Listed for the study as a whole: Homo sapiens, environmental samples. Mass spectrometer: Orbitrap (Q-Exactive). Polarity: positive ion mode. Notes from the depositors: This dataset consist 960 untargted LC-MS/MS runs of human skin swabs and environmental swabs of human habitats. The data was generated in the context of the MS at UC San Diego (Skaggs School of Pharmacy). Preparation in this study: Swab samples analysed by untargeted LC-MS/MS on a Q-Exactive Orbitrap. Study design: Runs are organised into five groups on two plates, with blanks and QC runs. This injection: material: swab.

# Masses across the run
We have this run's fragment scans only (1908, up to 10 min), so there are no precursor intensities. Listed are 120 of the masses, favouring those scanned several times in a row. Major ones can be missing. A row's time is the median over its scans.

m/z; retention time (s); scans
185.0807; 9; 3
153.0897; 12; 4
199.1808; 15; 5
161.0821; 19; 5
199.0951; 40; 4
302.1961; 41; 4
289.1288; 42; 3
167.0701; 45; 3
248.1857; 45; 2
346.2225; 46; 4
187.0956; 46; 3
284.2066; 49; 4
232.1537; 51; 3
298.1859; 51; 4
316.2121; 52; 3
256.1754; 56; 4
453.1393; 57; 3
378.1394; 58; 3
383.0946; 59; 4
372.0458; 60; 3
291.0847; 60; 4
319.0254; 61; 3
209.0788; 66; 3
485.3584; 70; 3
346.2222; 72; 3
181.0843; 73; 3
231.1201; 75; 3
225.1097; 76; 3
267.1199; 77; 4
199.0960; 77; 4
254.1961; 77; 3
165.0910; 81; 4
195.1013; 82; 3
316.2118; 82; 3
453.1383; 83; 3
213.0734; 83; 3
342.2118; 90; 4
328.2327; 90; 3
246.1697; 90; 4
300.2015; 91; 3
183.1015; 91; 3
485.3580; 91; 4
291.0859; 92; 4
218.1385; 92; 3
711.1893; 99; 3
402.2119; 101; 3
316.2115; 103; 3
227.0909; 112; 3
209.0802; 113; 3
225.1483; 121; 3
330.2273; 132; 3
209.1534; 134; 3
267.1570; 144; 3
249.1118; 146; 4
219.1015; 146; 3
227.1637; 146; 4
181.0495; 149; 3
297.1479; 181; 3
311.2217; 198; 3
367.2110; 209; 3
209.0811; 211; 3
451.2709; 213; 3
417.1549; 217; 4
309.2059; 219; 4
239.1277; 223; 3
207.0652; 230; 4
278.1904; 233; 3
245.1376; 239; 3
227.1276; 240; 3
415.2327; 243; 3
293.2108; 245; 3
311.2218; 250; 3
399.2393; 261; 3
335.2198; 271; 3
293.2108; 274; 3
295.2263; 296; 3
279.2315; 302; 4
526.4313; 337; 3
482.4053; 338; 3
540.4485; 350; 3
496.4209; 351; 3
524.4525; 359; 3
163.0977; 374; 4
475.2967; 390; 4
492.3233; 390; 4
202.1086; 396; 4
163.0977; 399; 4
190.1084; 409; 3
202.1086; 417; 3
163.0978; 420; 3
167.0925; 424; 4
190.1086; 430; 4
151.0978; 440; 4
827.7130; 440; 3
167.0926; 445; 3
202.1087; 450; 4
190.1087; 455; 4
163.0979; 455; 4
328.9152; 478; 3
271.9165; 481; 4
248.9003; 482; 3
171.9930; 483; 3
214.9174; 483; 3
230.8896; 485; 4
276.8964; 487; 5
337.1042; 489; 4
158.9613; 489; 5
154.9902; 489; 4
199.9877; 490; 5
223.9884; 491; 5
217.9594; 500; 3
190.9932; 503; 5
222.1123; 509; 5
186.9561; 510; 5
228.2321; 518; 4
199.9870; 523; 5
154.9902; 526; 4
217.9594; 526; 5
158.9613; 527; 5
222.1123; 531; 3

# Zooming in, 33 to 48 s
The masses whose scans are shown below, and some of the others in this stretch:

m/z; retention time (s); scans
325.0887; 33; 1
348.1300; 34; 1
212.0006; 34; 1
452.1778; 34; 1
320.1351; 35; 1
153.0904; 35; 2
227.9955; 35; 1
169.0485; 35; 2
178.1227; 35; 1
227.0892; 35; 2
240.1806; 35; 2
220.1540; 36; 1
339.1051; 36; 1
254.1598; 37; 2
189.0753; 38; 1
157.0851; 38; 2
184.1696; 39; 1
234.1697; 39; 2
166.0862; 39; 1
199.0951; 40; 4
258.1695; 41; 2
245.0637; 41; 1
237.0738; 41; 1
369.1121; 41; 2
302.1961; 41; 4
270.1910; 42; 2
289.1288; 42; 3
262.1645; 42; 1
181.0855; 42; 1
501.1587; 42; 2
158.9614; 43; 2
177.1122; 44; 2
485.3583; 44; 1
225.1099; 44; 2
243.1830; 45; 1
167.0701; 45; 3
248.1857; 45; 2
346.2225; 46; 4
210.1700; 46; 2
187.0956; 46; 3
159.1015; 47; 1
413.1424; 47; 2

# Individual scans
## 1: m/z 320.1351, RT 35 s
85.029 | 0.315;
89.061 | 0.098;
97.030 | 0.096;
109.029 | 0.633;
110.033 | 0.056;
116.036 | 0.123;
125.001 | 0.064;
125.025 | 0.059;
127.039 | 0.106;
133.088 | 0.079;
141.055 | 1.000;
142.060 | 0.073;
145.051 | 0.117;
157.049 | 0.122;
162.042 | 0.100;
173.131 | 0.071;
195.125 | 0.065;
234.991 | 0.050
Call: Ion C13H22NO8+, likely [M+NH4]+ of C13H18O8; structure open. This scan alone may not settle the call. Confidence 0.78.
Peak assignments: 85.029 = C4H5O2+; 109.029 = C6H5O2+; 127.039 = C6H7O3+ (loss of C7H15NO5); 141.055 = C7H9O3+ (loss of C6H13NO5); 157.049 = C7H9O4+ (loss of C6H13NO4)

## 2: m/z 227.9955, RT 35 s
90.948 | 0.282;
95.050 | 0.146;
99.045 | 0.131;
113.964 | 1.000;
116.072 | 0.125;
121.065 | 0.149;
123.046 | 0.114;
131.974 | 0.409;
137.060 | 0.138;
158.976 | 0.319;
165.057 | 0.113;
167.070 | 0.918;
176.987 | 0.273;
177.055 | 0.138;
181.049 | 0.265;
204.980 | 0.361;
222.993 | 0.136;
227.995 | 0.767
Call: Reads as iron adduct ion (FeC7H10NO4+). Confidence 0.77.

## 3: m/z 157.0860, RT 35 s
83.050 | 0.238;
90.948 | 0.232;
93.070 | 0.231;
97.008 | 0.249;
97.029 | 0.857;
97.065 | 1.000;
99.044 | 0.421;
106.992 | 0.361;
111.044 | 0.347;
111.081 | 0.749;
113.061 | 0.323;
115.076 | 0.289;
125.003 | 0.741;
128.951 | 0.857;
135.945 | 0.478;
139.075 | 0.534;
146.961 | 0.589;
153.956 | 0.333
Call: Ion C8H13O3+, likely [M+H]+ of C8H12O3; structure open.

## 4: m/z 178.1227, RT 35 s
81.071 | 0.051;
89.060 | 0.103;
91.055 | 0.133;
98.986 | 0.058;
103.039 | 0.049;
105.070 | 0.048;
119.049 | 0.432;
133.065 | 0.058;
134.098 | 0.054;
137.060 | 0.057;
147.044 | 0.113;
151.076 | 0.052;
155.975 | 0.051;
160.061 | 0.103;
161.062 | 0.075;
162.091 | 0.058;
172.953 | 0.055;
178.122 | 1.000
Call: Ion C11H16NO+, likely [M+H]+ of C11H15NO; structure open.

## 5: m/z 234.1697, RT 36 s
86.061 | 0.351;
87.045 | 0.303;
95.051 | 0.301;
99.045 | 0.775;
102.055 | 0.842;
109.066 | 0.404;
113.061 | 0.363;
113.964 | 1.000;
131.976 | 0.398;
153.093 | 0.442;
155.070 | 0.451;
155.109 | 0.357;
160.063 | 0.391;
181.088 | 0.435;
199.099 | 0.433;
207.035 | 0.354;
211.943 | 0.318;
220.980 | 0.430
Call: Ion formula probably C11H24NO4+. This scan alone may not settle the call. Some main peaks are unassigned, so the spectrum may be mixed.

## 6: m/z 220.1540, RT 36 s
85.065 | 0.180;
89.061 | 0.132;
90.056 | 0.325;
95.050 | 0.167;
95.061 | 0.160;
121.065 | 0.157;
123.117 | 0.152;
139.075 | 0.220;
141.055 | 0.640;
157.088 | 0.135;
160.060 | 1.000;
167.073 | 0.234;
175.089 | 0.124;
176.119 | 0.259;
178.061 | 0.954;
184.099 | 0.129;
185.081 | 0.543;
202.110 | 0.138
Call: Ion formula probably C10H22NO4+. This scan alone may not settle the call. Some main peaks are unassigned, so the spectrum may be mixed.

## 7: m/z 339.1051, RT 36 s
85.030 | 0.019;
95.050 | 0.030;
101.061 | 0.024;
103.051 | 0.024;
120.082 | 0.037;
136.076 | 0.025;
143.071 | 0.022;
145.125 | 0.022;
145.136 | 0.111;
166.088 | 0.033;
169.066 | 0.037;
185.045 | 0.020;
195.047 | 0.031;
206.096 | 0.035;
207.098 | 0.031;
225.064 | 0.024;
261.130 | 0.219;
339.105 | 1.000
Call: Fragments with one fitting formula: 143.071 C7H11O3+, 136.076 C8H10NO+, 103.051 C3H7N2O2+. Formula: undetermined. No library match.

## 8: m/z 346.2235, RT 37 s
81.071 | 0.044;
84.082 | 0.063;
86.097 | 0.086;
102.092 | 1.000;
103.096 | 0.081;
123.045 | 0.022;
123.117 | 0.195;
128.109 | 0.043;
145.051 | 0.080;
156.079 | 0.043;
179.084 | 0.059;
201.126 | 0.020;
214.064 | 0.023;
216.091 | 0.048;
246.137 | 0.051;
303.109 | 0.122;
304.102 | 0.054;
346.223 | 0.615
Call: Ion C17H32NO6+, likely [M+H]+ of C17H31NO6; structure open. This scan alone may not settle the call. Confidence 0.91.
Peak assignments: 86.097 = C5H12N+; 102.092 = C5H12NO+; 123.117 = C9H15+; 346.223 = C17H32NO6+ precursor
Candidates for C17H31NO6 [M+H]+, with the chance of each: CC1(C)CC(O)CC(C)(C)N1CCOC(=O)CCC(=O)OCCO (in silico) (0.15); COC(=O)CC(OCCN1C(C)(C)CC(O)CC1(C)C)C(=O)OC (0.04); none of these (0.81)

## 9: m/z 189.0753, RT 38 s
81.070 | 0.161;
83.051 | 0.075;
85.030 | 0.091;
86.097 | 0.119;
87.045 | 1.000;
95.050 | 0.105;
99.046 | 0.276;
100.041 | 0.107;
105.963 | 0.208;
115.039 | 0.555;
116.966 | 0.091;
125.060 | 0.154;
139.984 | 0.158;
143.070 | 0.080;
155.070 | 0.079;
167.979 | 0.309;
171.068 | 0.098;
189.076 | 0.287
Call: Losses from the precursor: CH2O2 + H2O to 125.060. Fragments with one fitting formula: 125.060 C7H9O2+, 115.039 C5H7O3+, 95.050 C6H7O+, 87.045 C4H7O2+, 81.070 C6H9+. Formula: undetermined. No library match.

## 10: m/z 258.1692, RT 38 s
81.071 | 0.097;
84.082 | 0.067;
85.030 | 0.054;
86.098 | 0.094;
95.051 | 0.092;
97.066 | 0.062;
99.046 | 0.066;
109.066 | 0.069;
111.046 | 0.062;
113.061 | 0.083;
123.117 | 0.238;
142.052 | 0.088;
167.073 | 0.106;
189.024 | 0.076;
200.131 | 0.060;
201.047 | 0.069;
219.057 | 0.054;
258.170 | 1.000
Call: Ion formula probably C13H24NO4+. This scan alone may not settle the call.

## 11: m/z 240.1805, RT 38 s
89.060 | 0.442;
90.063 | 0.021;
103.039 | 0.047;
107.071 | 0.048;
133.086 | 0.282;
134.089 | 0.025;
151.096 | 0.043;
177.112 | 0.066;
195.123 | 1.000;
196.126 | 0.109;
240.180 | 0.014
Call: Likely 3,6,9,12-Tetraoxatetradecan-1-ol, CCOCCOCCOCCOCCO (C10H22O5, [M+NH4]+). Confidence 0.73.
Peak assignments: 89.060 = C4H9O2+; 103.039 = C4H7O3+; 107.071 = C4H11O3+ (*OCCOCCO); 151.096 = C6H15O4+ (*OCCOCCOCCO); 177.112 = C8H17O4+; 195.123 = C8H19O5+ (loss of C2H7N); 240.180 = C10H26NO5+ precursor
Candidates for C10H22O5 [M+NH4]+, with the chance of each: 3,6,9,12-Tetraoxatetradecan-1-ol, CCOCCOCCOCCOCCO (0.73); none of these (0.27)

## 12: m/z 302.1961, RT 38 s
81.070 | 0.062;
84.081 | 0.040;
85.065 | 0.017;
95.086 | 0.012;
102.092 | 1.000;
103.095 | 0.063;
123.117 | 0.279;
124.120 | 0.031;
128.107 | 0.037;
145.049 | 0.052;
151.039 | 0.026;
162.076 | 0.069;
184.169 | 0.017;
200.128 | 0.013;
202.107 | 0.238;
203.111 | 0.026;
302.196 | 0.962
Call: [M+H]+ of C15H27NO5; a weak lead is CC1(C)CC(OC(=O)CCC(=O)O)CC(C)(C)N1CCO or something close to it. Confidence 0.51.
Peak assignments: 81.070 = C6H9+; 84.081 = C5H10N+; 102.092 = C5H12NO+; 123.117 = C9H15+ (loss of C6H13NO5); 145.049 = C6H9O4+ (loss of C9H19NO); 162.076 = C6H12NO4+ (loss of C9H16O); 202.107 = C9H16NO4+ (loss of C6H12O); 302.196 = C15H28NO5+ precursor

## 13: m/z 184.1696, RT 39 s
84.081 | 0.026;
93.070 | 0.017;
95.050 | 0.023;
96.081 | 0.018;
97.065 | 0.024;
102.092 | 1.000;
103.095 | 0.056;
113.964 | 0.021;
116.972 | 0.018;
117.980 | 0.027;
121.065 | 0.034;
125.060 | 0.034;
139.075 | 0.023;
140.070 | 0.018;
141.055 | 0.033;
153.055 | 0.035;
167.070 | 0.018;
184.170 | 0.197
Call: Ion C11H22NO+, likely [M+H]+ of C11H21NO; structure open. Confidence 0.75.
Peak assignments: 102.092 = C5H12NO+ (loss of C6H10); 184.170 = C11H22NO+ precursor

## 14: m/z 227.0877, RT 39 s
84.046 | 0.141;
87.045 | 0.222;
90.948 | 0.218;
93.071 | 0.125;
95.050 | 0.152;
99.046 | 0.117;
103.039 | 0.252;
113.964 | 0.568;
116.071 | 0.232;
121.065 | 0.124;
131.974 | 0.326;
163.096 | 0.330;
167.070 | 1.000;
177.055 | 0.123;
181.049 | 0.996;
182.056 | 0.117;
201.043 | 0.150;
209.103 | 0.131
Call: Ion formula probably C9H16NaO5+. This ion alone may not settle the call. Some main peaks are unassigned, so the spectrum may be mixed.

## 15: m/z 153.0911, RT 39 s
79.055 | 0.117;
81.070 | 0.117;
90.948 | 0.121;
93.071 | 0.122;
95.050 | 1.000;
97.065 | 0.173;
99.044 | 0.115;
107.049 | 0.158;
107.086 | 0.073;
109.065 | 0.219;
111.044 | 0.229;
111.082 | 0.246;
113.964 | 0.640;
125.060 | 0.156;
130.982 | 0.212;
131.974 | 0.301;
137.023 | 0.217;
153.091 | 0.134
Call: Ion C9H13O2+, likely [M+H]+ of C9H12O2; structure open. Confidence 0.70.
Peak assignments: 79.055 = C6H7+ (loss of C3H6O2); 81.070 = C6H9+ (loss of C3H4O2); 95.050 = C6H7O+ (loss of C3H6O); 97.065 = C6H9O+ (loss of C3H4O); 99.044 = C5H7O2+ (loss of C4H6); 107.049 = C7H7O+ (loss of C2H6O); 107.086 = C8H11+ (loss of CH2O2); 109.065 = C7H9O+ (loss of C2H4O); 111.044 = C6H7O2+ (loss of C3H6); 125.060 = C7H9O2+ (loss of C2H4); 153.091 = C9H13O2+ precursor

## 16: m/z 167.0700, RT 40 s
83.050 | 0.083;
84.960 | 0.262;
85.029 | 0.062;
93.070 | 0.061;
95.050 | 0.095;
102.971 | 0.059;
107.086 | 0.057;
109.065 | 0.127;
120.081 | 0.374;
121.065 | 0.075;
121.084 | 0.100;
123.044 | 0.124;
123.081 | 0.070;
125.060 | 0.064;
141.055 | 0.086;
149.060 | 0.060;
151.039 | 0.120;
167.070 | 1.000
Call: Losses from the precursor: C2H2O to 125.060, CO2 to 123.081, CH2O2 to 121.065, C2H2O3 to 93.070. Fragments with one fitting formula: 125.060 C7H9O2+, 123.081 C8H11O+, 123.044 C7H7O2+, 121.065 C8H9O+, 109.065 C7H9O+, 107.086 C8H11+, 95.050 C6H7O+, 93.070 C7H9+, 85.029 C4H5O2+, 83.050 C5H7O+. Formula: undetermined. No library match.

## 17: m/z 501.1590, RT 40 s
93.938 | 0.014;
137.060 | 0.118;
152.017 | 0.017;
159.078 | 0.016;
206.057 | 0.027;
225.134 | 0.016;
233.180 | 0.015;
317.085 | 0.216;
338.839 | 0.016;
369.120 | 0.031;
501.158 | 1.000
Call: Ion formula probably C20H30NaO13+. Confidence 0.62.
Peak assignments: 137.060 = C8H9O2+; 159.078 = C9H12NaO+; 206.057 = C11H10O4+•; 225.134 = C9H21O6+; 317.085 = C11H18NaO9+ (loss of C9H12O4); 369.120 = C17H21O9+; 501.158 = C20H30NaO13+ precursor
Candidates for C20H30O13 [M+Na]+, with the chance of each: Kelampayoside A, COc1cc(OC2OC(COC3OCC(O)(CO)C3O)C(O)C(O)C2O)cc(OC)c1OC (0.19); none of these (0.81)

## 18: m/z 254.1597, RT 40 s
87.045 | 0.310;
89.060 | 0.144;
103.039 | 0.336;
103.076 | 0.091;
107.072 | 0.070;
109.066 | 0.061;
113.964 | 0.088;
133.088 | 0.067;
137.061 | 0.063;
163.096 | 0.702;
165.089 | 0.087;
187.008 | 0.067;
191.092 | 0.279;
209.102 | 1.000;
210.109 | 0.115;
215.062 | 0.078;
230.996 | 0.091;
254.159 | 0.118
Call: Ion C10H24NO6+, likely [M+NH4]+ of C10H20O6; structure open. Confidence 0.80.
Peak assignments: 87.045 = C4H7O2+; 89.060 = C4H9O2+ (loss of C6H15NO4); 103.039 = C4H7O3+; 103.076 = C5H11O2+ (loss of C5H13NO4); 163.096 = C7H15O4+ (loss of C3H9NO2); 191.092 = C8H15O5+; 209.102 = C8H17O6+ (loss of C2H7N); 254.159 = C10H24NO6+ precursor

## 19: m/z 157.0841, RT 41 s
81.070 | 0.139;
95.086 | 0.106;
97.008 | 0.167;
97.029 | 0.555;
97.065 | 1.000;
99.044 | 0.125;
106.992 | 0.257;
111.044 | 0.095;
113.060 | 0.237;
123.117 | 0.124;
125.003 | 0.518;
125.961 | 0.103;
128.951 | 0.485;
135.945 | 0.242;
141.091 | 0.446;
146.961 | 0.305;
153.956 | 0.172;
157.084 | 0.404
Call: Ion formula probably C6H14NaO3+. The call may need more than this one scan. Some main peaks are unassigned, so the spectrum may be mixed.

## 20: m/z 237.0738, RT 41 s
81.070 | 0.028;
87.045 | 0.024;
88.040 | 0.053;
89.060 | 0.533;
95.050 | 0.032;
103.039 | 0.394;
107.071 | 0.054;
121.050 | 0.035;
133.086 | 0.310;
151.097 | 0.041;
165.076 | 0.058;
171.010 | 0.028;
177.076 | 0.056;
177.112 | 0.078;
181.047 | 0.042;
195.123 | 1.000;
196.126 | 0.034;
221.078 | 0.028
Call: Fragments with one fitting formula: 107.071 C4H11O3+, 103.039 C4H7O3+, 89.060 C4H9O2+, 88.040 C3H6NO2+. Formula: undetermined. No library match.

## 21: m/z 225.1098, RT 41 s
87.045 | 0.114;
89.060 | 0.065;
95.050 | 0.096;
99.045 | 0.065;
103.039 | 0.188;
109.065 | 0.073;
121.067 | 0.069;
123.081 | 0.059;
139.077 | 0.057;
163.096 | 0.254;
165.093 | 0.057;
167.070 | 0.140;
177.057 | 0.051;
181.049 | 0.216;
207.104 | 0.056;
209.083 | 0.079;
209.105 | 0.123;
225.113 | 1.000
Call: Ion formula probably C12H17O4+.

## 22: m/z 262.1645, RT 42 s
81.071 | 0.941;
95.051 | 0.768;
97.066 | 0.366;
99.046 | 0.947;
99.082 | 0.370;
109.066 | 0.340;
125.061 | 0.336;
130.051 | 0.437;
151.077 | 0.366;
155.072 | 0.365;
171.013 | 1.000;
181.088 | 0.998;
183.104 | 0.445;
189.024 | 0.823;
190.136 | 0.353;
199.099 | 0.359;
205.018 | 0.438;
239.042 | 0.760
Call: Ion formula probably C12H24NO5+. This scan alone may not settle the call.

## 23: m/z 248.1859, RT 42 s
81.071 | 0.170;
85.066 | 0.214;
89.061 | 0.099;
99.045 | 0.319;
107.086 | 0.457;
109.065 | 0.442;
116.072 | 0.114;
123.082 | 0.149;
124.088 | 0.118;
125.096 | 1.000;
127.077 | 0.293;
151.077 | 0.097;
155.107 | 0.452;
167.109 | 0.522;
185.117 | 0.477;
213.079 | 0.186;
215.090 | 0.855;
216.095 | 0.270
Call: Ion C12H26NO4+, likely [M+NH4]+ of C12H22O4; structure open. Confidence 0.77.
Peak assignments: 107.086 = C8H11+; 109.065 = C7H9O+; 155.107 = C9H15O2+; 185.117 = C10H17O3+

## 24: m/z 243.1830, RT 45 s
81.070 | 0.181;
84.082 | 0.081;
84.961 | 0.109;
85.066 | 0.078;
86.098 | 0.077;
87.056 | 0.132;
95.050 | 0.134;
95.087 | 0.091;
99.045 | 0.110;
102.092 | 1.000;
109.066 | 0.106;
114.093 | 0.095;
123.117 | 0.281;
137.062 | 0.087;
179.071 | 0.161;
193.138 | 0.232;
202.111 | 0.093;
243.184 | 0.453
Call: Fragments with one fitting formula: 123.117 C9H15+, 102.092 C5H12NO+, 87.056 C3H7N2O+, 81.070 C6H9+. Formula: undetermined. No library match.

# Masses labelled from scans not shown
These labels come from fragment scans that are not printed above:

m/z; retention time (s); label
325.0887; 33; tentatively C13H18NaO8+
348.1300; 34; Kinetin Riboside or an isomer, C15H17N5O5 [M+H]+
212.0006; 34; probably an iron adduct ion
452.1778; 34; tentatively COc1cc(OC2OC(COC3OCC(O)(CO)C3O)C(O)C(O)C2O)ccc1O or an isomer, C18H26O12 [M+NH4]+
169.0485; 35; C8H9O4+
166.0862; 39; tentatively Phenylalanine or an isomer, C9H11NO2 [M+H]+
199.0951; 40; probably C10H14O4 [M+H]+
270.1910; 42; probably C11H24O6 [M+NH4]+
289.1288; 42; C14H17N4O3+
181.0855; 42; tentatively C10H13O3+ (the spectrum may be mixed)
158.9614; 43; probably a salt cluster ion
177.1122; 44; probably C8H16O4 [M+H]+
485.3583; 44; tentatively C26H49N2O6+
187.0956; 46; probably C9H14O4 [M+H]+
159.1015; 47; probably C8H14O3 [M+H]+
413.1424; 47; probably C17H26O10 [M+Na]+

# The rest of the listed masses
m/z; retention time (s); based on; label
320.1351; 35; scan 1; probably C13H18O8 [M+NH4]+
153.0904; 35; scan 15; probably C9H12O2 [M+H]+
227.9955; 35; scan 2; probably an iron adduct ion
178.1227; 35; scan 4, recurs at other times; probably C11H15NO [M+H]+ (perhaps background, or a peak's tail)
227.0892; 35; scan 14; tentatively C9H16NaO5+ (the spectrum may be mixed)
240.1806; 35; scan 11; likely 3,6,9,12-Tetraoxatetradecan-1-ol, C10H22O5 [M+NH4]+, usually a lab contaminant
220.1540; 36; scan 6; tentatively C10H22NO4+ (the spectrum may be mixed)
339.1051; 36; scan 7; not assigned
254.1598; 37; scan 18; probably C10H20O6 [M+NH4]+
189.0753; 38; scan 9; not assigned
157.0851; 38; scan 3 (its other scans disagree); probably C8H12O3 [M+H]+
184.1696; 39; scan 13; probably C11H21NO [M+H]+
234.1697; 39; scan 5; tentatively C11H24NO4+ (the spectrum may be mixed)
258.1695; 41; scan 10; tentatively C13H24NO4+
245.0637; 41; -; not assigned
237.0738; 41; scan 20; not assigned
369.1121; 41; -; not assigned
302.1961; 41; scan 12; tentatively CC1(C)CC(OC(=O)CCC(=O)O)CC(C)(C)N1CCO or an isomer, C15H27NO5 [M+H]+, usually a lab contaminant
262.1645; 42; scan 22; tentatively C12H24NO5+
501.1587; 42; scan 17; tentatively C20H30NaO13+
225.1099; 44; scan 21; tentatively C12H17O4+
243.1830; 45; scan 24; not assigned
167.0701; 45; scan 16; not assigned
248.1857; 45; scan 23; probably C12H22O4 [M+NH4]+
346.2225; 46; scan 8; probably C17H31NO6 [M+H]+
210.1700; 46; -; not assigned